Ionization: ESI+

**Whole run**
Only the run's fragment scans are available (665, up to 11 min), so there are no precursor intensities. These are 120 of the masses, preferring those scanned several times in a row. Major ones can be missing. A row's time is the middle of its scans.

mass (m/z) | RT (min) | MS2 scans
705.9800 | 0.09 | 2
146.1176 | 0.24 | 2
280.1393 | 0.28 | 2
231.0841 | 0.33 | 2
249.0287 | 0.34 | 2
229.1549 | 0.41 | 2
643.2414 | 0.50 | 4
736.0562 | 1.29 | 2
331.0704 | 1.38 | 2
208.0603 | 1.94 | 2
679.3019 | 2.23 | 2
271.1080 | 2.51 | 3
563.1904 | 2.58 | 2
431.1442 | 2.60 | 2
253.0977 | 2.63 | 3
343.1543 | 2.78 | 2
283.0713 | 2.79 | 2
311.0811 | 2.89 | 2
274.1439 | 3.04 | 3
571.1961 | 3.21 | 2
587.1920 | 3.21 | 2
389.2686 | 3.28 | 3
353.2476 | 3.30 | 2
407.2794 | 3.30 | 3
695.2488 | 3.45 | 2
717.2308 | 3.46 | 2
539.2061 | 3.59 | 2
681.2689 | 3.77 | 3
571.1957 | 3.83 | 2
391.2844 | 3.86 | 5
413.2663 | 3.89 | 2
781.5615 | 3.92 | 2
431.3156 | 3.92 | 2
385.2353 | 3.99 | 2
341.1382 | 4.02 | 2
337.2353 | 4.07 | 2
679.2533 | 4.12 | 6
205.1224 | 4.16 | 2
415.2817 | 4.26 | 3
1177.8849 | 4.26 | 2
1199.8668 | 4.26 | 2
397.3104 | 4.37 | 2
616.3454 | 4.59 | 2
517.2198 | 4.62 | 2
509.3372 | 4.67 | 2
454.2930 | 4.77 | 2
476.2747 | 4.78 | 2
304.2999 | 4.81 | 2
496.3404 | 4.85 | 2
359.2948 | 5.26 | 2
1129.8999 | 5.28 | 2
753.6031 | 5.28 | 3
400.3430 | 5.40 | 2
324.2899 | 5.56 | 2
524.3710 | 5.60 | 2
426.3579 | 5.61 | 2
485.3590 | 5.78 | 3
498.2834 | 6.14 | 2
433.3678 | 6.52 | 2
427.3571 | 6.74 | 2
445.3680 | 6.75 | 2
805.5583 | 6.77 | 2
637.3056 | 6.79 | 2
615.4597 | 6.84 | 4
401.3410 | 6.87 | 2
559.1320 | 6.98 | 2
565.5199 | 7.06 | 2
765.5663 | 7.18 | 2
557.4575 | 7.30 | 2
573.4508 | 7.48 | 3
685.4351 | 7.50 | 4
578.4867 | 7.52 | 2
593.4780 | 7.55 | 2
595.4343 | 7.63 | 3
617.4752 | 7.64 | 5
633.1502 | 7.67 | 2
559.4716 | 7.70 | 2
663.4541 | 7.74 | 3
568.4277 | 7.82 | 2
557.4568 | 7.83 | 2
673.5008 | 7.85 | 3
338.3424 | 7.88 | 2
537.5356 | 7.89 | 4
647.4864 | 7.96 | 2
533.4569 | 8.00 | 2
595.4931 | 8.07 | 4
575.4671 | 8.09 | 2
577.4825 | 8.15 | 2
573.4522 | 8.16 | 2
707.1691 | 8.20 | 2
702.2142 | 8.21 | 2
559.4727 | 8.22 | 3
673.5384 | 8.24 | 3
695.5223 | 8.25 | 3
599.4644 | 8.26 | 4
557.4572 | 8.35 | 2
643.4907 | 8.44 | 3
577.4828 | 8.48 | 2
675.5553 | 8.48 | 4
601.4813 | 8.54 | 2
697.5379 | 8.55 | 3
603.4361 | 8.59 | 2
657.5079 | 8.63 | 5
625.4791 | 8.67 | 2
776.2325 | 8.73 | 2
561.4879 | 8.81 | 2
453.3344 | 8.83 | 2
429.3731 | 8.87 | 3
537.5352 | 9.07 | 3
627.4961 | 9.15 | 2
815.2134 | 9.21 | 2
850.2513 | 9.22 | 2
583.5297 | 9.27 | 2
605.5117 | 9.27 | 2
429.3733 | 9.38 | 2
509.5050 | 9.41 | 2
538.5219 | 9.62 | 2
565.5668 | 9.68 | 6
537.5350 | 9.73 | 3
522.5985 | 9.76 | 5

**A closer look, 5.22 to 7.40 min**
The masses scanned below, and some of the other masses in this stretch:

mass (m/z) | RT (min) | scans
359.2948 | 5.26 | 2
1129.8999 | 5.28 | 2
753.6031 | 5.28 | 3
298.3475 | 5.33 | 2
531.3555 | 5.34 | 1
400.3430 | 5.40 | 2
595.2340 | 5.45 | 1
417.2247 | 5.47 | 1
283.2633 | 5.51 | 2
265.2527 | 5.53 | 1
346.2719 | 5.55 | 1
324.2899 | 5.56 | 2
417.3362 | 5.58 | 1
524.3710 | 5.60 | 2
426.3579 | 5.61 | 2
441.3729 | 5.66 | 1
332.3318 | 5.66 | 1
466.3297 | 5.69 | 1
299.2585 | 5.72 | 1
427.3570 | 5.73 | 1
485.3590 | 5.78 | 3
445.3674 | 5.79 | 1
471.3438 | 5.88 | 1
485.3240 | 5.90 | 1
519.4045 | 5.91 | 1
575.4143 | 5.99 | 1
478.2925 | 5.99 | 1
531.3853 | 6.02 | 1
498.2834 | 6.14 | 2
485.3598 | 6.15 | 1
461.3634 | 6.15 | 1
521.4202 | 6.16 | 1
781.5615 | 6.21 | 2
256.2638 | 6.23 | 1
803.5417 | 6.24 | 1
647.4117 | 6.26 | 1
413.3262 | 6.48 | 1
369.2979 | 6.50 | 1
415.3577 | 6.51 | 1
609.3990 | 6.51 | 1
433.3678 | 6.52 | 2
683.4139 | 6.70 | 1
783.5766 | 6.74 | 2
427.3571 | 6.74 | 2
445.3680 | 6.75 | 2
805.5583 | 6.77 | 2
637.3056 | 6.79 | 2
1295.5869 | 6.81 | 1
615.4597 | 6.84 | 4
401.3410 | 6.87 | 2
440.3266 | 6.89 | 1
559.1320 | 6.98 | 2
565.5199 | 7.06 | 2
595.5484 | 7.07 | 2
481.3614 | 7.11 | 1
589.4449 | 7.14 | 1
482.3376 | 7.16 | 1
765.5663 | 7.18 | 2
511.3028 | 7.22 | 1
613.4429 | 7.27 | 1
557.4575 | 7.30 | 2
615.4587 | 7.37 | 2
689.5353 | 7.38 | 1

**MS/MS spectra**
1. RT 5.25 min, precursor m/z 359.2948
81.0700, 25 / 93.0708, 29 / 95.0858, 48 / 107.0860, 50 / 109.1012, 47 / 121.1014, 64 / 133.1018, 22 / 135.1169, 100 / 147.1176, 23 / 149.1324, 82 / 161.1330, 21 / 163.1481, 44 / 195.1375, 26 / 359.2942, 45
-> Ion formula C24H39O2+; adduct and structure open. Likely class: Steroids and steroid derivatives. Possibly formed in the source.
Annotated peaks: m/z 359.2942 C24H39O2+ precursor; m/z 195.1375 C12H19O2+ (C12H20 lost); m/z 163.1481 C12H19+ (C12H20O2 lost); m/z 161.1330 C12H17+ (C12H22O2 lost); m/z 149.1324 C11H17+; m/z 147.1176 C11H15+; m/z 135.1169 C10H15+; m/z 133.1018 C10H13+; m/z 121.1014 C9H13+; m/z 109.1012 C8H13+; m/z 107.0860 C8H11+; m/z 95.0858 C7H11+; m/z 93.0708 C7H9+; m/z 81.0700 C6H9+

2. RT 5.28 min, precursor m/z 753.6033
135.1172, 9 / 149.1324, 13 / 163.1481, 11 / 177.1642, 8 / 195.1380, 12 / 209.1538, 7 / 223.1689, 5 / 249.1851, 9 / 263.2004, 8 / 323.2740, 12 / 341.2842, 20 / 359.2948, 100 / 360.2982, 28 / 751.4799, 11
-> Ion formula C48H81O6+; adduct and structure open. Likely class: Steroids and steroid derivatives.
Annotated peaks: m/z 359.2948 C24H39O2+; m/z 341.2842 C24H37O+; m/z 323.2740 C24H35+; m/z 263.2004 C17H27O2+; m/z 249.1851 C16H25O2+; m/z 223.1689 C14H23O2+; m/z 209.1538 C13H21O2+; m/z 195.1380 C12H19O2+; m/z 177.1642 C13H21+; m/z 163.1481 C12H19+; m/z 149.1324 C11H17+; m/z 135.1172 C10H15+

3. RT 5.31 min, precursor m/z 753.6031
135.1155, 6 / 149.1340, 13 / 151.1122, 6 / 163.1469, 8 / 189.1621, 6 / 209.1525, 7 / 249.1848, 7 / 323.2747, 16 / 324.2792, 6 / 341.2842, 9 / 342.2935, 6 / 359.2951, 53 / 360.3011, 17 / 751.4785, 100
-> Ion formula C48H81O6+; adduct and structure open.

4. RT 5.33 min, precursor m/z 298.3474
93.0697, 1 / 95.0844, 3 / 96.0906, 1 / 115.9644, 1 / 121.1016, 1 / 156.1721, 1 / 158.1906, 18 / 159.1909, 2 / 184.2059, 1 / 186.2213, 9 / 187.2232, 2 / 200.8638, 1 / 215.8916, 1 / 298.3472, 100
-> Ion formula C20H44N+; adduct and structure open. Likely class: Organonitrogen compounds. A better scan would help confirm this.
Annotated peaks: m/z 298.3472 C20H44N+ precursor; m/z 186.2213 C12H28N+ (C8H16 lost); m/z 184.2059 C12H26N+ (C8H18 lost); m/z 158.1906 C10H24N+ (C10H20 lost)

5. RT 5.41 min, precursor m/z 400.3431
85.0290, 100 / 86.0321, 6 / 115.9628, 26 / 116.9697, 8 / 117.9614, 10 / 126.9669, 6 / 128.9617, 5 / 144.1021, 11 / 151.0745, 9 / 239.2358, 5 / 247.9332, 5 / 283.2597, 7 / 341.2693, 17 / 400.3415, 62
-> CAR 16:0, C23H45NO4, [M+H]+; acylcarnitine by its class-specific fragments. The spectrum gives chain length, not branching or attachment site.
Annotated peaks: m/z 400.3415 C23H46NO4+ precursor; m/z 341.2693 C20H37O4+ (C3H9N lost); m/z 151.0745 C9H11O2+; m/z 144.1021 C7H14NO2+; m/z 85.0290 C4H5O2+

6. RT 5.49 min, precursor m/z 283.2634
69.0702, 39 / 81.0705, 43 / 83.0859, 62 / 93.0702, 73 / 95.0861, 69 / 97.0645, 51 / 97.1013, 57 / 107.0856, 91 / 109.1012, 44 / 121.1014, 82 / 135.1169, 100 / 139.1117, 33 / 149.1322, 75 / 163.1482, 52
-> Ion formula C18H35O2+; adduct and structure open. Likely class: Fatty Acyls.
Annotated peaks: m/z 149.1322 C11H17+; m/z 139.1117 C9H15O+ (C9H20O lost); m/z 135.1169 C10H15+; m/z 121.1014 C9H13+; m/z 109.1012 C8H13+ (C10H22O2 lost); m/z 107.0856 C8H11+; m/z 97.1013 C7H13+ (C11H22O2 lost); m/z 97.0645 C6H9O+ (C12H26O lost); m/z 95.0861 C7H11+ (C11H24O2 lost); m/z 93.0702 C7H9+; m/z 83.0859 C6H11+; m/z 81.0705 C6H9+; m/z 69.0702 C5H9+

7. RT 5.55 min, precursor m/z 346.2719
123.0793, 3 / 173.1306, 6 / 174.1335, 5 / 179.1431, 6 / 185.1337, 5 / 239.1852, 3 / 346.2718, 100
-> Probably NAE 18:2, C20H37NO2, as [M+Na]+. Another ion of the same compound would help confirm this.
Annotated peaks: m/z 346.2718 C20H37NNaO2+ precursor; m/z 179.1431 C12H19O+ (C8H18NNaO lost)

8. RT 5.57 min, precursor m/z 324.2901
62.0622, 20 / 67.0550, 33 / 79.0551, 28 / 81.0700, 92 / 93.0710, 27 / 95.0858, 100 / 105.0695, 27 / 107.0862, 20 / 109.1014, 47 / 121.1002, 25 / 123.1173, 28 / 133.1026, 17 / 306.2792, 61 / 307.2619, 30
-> Elutes with scan 7, and the two masses fit one molecule, C20H37NO2, as [M+Na]+ there and [M+H]+ here. That would make the ion C20H38NO2+.
Annotated peaks: m/z 306.2792 C20H36NO+ (H2O lost); m/z 123.1173 C9H15+; m/z 109.1014 C8H13+; m/z 107.0862 C8H11+; m/z 105.0695 C8H9+; m/z 95.0858 C7H11+; m/z 81.0700 C6H9+; m/z 79.0551 C6H7+; m/z 67.0550 C5H7+

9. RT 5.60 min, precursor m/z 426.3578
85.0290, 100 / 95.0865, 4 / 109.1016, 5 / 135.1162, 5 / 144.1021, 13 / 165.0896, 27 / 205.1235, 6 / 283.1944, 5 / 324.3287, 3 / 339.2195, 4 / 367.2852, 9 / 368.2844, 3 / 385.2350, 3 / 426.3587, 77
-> Fragments are those of a acylcarnitine. Mass fits CAR 18:1, C25H47NO4, as [M+H]+.
Annotated peaks: m/z 426.3587 C25H48NO4+ precursor; m/z 367.2852 C22H39O4+ (C3H9N lost); m/z 205.1235 C13H17O2+; m/z 144.1021 C7H14NO2+; m/z 135.1162 C10H15+; m/z 109.1016 C8H13+; m/z 95.0865 C7H11+; m/z 85.0290 C4H5O2+

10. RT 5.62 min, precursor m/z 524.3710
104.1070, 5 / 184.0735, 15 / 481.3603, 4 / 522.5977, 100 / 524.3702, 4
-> Ion formula C26H55NO7P+; adduct and structure open. A better scan would help confirm this. Some main peaks are unassigned, so the spectrum may be mixed.

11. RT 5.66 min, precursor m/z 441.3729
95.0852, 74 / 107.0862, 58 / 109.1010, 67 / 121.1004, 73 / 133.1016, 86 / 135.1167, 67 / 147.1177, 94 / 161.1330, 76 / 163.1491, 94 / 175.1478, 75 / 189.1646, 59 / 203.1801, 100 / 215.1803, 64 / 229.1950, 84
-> Ion formula C30H49O2+; adduct and structure open. Likely class: Prenol lipids.
Annotated peaks: m/z 229.1950 C17H25+; m/z 215.1803 C16H23+; m/z 203.1801 C15H23+; m/z 189.1646 C14H21+; m/z 175.1478 C13H19+; m/z 163.1491 C12H19+; m/z 161.1330 C12H17+; m/z 147.1177 C11H15+; m/z 135.1167 C10H15+; m/z 133.1016 C10H13+; m/z 121.1004 C9H13+; m/z 109.1010 C8H13+; m/z 107.0862 C8H11+; m/z 95.0852 C7H11+

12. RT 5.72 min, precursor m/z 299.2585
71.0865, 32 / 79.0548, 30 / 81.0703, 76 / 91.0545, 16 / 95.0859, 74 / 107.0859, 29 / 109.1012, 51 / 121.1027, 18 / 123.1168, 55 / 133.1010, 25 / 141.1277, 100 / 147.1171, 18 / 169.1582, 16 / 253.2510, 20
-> Ion formula C18H35O3+; adduct and structure open. Likely class: Fatty Acyls.
Annotated peaks: m/z 169.1582 C11H21O+ (C7H14O2 lost); m/z 147.1171 C11H15+; m/z 141.1277 C9H17O+ (C9H18O2 lost); m/z 133.1010 C10H13+; m/z 123.1168 C9H15+ (C9H20O3 lost); m/z 109.1012 C8H13+ (C10H22O3 lost); m/z 107.0859 C8H11+; m/z 95.0859 C7H11+; m/z 91.0545 C7H7+; m/z 81.0703 C6H9+; m/z 79.0548 C6H7+; m/z 71.0865 C5H11+

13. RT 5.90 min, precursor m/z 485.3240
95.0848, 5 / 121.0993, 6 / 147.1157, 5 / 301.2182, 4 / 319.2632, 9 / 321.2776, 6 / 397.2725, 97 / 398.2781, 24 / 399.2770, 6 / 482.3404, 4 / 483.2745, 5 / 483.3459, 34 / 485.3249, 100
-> C28H46NaO5+; most likely C28H46O5 as [M+Na]+. No structure assigned.
Candidates for C28H46O5 [M+Na]+, with the chance of each: CCCC(=O)OC1CCC2(C)C(C1)CC(O)C1C2CCC2(C)C(C(C)CCC(=O)O)CCC12 (in silico) 0.06; CC(CCC(=O)OCC=CCO)C1CCC2C3CCC4CC(O)CCC4(C)C3CC(O)C12C 0.04; CCCC(=O)OC1CCC2(C)C(CCC3C2CC(O)C2(C)C(C(C)CCC(=O)O)CCC32)C1 (in silico) 0.04; other 0.86
Annotated peaks: m/z 485.3249 C28H46NaO5+ precursor; m/z 321.2776 C19H38NaO2+ (C9H8O3 lost); m/z 319.2632 C21H35O2+ (C7H11NaO3 lost); m/z 95.0848 C7H11+

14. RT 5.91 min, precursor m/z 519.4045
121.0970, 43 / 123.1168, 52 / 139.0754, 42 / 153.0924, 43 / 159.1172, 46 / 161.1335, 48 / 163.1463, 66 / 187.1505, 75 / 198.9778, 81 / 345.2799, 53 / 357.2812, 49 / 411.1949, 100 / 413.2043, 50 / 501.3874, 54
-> Ion formula probably C32H55O5+.

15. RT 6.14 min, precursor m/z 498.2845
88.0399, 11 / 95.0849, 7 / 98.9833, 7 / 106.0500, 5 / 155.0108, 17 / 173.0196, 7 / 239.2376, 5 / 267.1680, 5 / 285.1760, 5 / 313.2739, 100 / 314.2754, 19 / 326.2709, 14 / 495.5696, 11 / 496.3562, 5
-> Probably LPS 16:0, C22H44NO9P, as [M+H]+.
Annotated peaks: m/z 313.2739 C19H37O3+ (C3H8NO6P lost); m/z 239.2376 C16H31O+; m/z 155.0108 C3H8O5P+; m/z 106.0500 C3H8NO3+; m/z 98.9833 H4O4P+; m/z 95.0849 C7H11+; m/z 88.0399 C3H6NO2+

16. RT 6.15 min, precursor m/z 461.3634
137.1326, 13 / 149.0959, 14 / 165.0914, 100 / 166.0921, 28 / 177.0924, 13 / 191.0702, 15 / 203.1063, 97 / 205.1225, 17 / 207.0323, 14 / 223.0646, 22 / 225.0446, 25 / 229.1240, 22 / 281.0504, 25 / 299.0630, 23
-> Low-mass fragments fit 165.0914 C10H13O2+, 149.0959 C10H13O+, 137.1326 C10H17+.

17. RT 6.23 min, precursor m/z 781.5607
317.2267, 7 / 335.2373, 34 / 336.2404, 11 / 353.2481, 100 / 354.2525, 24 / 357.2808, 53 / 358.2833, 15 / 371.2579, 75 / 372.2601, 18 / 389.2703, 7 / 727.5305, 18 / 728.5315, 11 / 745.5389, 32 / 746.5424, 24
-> C48H77O8+; most likely C48H76O8 as [M+H]+. No structure assigned. Likely class: Steroids and steroid derivatives.
Candidates for C48H76O8 [M+H]+, with the chance of each: CC(CCC(=O)O)C1CCC2C3C(O)CC4CC(OC(=O)CCC(C)C5CCC6C7C(=O)CC8CC(O)CCC8(C)C7CC(O)C56C)CCC4(C)C3CCC12C (in silico) 0.14; other 0.86
Annotated peaks: m/z 745.5389 C48H73O6+ (2 H2O lost); m/z 727.5305 C48H71O5+ (3 H2O lost); m/z 389.2703 C24H37O4+; m/z 371.2579 C24H35O3+; m/z 353.2481 C24H33O2+; m/z 335.2373 C24H31O+; m/z 317.2267 C24H29+

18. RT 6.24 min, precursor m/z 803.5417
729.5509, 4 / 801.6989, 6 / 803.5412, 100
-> Elutes with scan 17, and the two masses fit one molecule, C48H76O8, as [M+H]+ there and [M+Na]+ here. The ion is then C48H76NaO8+.

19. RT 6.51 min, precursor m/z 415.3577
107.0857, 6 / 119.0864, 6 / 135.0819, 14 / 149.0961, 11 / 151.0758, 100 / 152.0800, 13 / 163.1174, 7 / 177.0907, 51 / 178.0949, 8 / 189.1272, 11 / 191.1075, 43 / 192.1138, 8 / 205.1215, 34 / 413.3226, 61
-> Ion formula C28H47O2+; adduct and structure open.
Candidates for C28H46O2 [M+H]+, with the chance of each: CC(C)=CCCC(C)CCCC(C)CCCC1(C)CCc2cc(O)c(C)c(C)c2O1 0.14; CC(C)=CCCC(C)CCCC(C)CCCC1(C)CCc2c(C)c(O)cc(C)c2O1 0.07; other 0.79
Annotated peaks: m/z 205.1215 C13H17O2+; m/z 191.1075 C12H15O2+; m/z 189.1272 C13H17O+; m/z 177.0907 C11H13O2+; m/z 151.0758 C9H11O2+; m/z 149.0961 C10H13O+; m/z 119.0864 C9H11+; m/z 107.0857 C8H11+

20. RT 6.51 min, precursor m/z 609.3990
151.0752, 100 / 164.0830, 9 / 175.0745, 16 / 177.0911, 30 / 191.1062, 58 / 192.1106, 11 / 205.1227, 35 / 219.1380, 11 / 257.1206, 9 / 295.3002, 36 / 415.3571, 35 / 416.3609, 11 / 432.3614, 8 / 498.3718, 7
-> Ion formula probably C34H57O9+.
Annotated peaks: m/z 415.3571 C28H47O2+ (C6H10O7 lost); m/z 295.3002 C20H39O+; m/z 219.1380 C14H19O2+; m/z 205.1227 C13H17O2+; m/z 191.1062 C12H15O2+; m/z 177.0911 C11H13O2+; m/z 175.0745 C11H11O2+; m/z 151.0752 C9H11O2+

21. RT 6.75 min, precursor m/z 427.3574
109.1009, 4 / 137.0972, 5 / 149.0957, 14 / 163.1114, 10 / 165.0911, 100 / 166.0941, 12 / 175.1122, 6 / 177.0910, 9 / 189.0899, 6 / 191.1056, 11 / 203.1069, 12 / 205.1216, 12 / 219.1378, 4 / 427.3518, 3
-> Ion formula C29H47O2+; adduct and structure open. Likely class: Prenol lipids.
Candidates for C29H46O2 [M+H]+, with the chance of each: CC(C)=CCCC(C)=CCCC(C)CCCC1(C)CCc2c(C)c(O)c(C)c(C)c2O1 0.48; other 0.52
Annotated peaks: m/z 219.1378 C14H19O2+; m/z 205.1216 C13H17O2+; m/z 203.1069 C13H15O2+; m/z 177.0910 C11H13O2+; m/z 175.1122 C12H15O+; m/z 165.0911 C10H13O2+; m/z 163.1114 C11H15O+; m/z 149.0957 C10H13O+; m/z 137.0972 C9H13O+; m/z 109.1009 C8H13+

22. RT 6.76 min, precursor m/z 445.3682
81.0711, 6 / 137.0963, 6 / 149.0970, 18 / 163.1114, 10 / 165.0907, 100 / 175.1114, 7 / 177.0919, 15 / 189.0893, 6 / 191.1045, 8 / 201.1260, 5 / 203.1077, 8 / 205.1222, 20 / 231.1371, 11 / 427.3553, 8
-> Ion formula C29H49O3+; adduct and structure open. Likely class: Prenol lipids.
Candidates for C29H48O3 [M+H]+, with the chance of each: Cc1c(C)c2c(c(C)c1O)CC(=O)C(C)(CCCC(C)CCCC(C)CCCC(C)C)O2 0.09; Cc1c(C)c2c(c(C)c1O)CCC(C)(CCCC(C)CCCC(C)CCCC1(C)CO1)O2 (in silico) 0.07; Cc1c(C)c2c(c(C)c1O)CCC(C)(CCCC(C)CCCC(C)CCC1OC1(C)C)O2 (in silico) 0.03; other 0.81
Annotated peaks: m/z 205.1222 C13H17O2+; m/z 203.1077 C13H15O2+; m/z 177.0919 C11H13O2+; m/z 175.1114 C12H15O+; m/z 165.0907 C10H13O2+; m/z 163.1114 C11H15O+; m/z 149.0970 C10H13O+; m/z 137.0963 C9H13O+

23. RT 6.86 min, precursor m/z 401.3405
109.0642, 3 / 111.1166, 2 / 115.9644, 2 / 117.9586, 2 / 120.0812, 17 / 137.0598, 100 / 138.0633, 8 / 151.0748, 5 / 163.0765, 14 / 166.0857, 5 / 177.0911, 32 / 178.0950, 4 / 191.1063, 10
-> Tentative formulas, best first: C27H45O2+, score 0.53. Assuming C27H45O2+: assigned product ions: 191.1063 C12H15O2+, 177.0911 C11H13O2+, 163.0765 C10H11O2+, 151.0748 C9H11O2+, 137.0598 C8H9O2+.

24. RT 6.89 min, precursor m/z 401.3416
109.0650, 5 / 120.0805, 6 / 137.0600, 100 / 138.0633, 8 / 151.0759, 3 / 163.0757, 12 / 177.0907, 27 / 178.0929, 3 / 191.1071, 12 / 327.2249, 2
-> Ion formula C27H45O2+; adduct and structure open. Likely class: Prenol lipids.
Annotated peaks: m/z 191.1071 C12H15O2+; m/z 177.0907 C11H13O2+; m/z 163.0757 C10H11O2+; m/z 137.0600 C8H9O2+; m/z 109.0650 C7H9O+

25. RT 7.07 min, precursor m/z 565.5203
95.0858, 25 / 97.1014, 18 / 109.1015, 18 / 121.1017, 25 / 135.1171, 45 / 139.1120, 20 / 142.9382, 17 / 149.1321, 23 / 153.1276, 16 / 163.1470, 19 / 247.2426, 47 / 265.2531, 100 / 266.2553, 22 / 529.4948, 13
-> Ion formula C36H69O4+; adduct and structure open. Likely class: Fatty Acyls.
Annotated peaks: m/z 265.2531 C18H33O+; m/z 247.2426 C18H31+; m/z 153.1276 C10H17O+; m/z 149.1321 C11H17+; m/z 139.1120 C9H15O+; m/z 135.1171 C10H15+; m/z 121.1017 C9H13+; m/z 109.1015 C8H13+; m/z 97.1014 C7H13+; m/z 95.0858 C7H11+

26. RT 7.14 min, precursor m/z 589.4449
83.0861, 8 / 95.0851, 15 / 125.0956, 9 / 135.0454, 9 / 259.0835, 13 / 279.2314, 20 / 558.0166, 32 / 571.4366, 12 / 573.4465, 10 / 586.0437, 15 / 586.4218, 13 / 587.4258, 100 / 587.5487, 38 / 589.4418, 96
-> Low-mass fragments fit 95.0851 C7H11+, 83.0861 C6H11+.

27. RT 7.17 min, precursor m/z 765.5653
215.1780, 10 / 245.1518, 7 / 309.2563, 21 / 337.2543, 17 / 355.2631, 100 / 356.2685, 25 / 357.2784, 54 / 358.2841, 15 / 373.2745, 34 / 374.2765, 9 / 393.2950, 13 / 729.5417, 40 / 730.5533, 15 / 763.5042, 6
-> Ion formula probably C48H77O7+. A better scan would help confirm this.
Candidates for C48H76O7 [M+H]+, with the chance of each: CC(CCC(=O)OC1CCC2(C)C(CCC3C2CC(O)C2(C)C(C(C)CCC(=O)O)CCC32)C1)C1CCC2C3CCC4CC(O)CCC4(C)C3CC(=O)C12C 0.10; CC(CCC(=O)OC1CCC2(C)C(C1)CC(O)C1C2CCC2(C)C(C(C)CCC(=O)O)CCC12)C1CCC2C3C(=O)CC4CC(O)CCC4(C)C3CCC12C 0.09; other 0.81
Annotated peaks: m/z 730.5533 C48H74O5+•; m/z 373.2745 C24H37O3+; m/z 357.2784 C24H37O2+; m/z 355.2631 C24H35O2+

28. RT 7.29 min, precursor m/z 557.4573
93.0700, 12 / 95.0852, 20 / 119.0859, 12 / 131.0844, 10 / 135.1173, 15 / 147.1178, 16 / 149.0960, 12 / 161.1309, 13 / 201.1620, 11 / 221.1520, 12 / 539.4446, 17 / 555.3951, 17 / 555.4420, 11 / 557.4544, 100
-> Ion formula C36H61O4+; adduct and structure open.

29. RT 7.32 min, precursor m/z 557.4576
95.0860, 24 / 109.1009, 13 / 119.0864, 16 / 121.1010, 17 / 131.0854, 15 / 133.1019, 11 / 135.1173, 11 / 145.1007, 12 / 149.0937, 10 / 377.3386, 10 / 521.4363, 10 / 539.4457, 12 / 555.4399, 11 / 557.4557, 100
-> Ion formula C36H61O4+; adduct and structure open.
Annotated peaks: m/z 557.4557 C36H61O4+ precursor; m/z 539.4457 C36H59O3+ (H2O lost); m/z 521.4363 C36H57O2+ (2 H2O lost); m/z 145.1007 C11H13+; m/z 135.1173 C10H15+; m/z 133.1019 C10H13+; m/z 131.0854 C10H11+; m/z 121.1010 C9H13+; m/z 119.0864 C9H11+; m/z 109.1009 C8H13+; m/z 95.0860 C7H11+

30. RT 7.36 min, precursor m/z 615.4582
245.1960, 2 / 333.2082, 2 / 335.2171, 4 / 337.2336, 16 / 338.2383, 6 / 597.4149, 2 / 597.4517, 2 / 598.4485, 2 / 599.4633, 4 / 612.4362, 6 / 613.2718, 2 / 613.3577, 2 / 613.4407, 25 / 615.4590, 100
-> Ion formula probably C36H64NaO6+. A better scan would help confirm this.

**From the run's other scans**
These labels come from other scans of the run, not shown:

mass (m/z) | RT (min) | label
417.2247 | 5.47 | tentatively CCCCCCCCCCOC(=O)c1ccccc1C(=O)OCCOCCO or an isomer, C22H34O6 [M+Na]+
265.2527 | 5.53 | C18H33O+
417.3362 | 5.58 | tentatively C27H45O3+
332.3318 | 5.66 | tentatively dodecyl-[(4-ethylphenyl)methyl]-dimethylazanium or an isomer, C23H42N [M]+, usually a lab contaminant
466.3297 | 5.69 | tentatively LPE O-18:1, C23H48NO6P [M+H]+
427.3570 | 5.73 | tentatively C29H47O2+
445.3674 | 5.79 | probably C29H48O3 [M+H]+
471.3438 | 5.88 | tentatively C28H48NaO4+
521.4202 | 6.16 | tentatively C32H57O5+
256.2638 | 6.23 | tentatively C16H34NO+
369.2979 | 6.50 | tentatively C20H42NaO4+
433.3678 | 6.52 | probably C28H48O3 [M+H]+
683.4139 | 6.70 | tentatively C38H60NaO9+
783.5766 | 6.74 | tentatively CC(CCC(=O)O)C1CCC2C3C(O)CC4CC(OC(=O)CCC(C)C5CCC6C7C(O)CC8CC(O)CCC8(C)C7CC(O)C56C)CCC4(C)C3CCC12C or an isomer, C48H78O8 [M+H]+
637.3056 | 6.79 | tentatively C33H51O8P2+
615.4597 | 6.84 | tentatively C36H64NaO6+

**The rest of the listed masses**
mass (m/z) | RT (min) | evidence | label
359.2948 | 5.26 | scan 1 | C24H39O2+
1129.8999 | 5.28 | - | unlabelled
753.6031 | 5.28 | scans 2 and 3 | C48H81O6+
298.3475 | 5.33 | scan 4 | probably C20H44N+
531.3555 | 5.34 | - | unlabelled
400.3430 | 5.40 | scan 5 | CAR 16:0, C23H45NO4 [M+H]+
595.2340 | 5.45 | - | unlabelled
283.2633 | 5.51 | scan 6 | C18H35O2+
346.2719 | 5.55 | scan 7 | likely NAE 18:2, C20H37NO2 [M+Na]+
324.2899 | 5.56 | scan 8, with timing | probably [M+H]+ of the molecule that gives 346.2719 (likely NAE 18:2)
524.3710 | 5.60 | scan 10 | probably C26H55NO7P+ (the spectrum may be mixed)
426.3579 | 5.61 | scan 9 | CAR 18:1, C25H47NO4 [M+H]+
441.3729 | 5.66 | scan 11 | C30H49O2+
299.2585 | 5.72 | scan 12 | C18H35O3+
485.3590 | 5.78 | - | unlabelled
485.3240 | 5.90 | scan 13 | probably C28H46O5 [M+Na]+
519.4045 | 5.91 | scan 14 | tentatively C32H55O5+
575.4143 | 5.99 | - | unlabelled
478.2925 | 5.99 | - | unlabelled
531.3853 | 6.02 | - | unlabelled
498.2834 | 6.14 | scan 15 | likely LPS 16:0, C22H44NO9P [M+H]+
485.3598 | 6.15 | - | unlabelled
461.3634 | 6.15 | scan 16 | unlabelled
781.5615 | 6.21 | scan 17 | probably C48H76O8 [M+H]+
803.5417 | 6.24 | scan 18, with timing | probably [M+Na]+ of the molecule that gives 781.5615 (C48H76O8)
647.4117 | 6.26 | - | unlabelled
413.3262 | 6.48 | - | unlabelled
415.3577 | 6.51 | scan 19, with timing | probably [M+H-H2O]+ of the molecule that gives 433.3678 (C28H48O3)
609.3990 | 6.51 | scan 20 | tentatively C34H57O9+
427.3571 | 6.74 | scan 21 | C29H47O2+
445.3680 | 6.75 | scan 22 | C29H49O3+
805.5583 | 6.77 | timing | probably [M+Na]+ of the molecule that gives 783.5766 (C48H78O8)
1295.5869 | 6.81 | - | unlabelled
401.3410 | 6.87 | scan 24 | C27H45O2+
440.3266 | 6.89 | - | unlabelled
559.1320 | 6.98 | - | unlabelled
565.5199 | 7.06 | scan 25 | C36H69O4+
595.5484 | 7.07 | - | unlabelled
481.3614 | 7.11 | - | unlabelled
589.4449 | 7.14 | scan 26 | unlabelled
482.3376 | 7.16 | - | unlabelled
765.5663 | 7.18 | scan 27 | tentatively C48H77O7+
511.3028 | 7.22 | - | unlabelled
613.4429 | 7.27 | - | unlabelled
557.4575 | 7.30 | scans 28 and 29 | probably C36H61O4+
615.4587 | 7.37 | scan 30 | tentatively C36H64NaO6+
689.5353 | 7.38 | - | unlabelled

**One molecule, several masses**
- At 5.55 min, 2 masses probably come from one molecule, likely NAE 18:2 (C20H37NO2): 346.2719 [M+Na]+ and 324.2899 [M+H]+.
- At 6.21 min, 2 masses probably come from one molecule, C48H76O8: 781.5615 [M+H]+ and 803.5417 [M+Na]+.
- At 6.52 min, 2 masses probably come from one molecule, C28H48O3: 433.3678 [M+H]+ and 415.3577 [M+H-H2O]+.
- At 6.74 min, 2 masses probably come from one molecule, tentatively CC(CCC(=O)O)C1CCC2C3C(O)CC4CC(OC(=O)CCC(C)C5CCC6C7C(O)CC8CC(O)CCC8(C)C7CC(O)C56C)CCC4(C)C3CCC12C or an isomer (C48H78O8): 783.5766 [M+H]+ and 805.5583 [M+Na]+.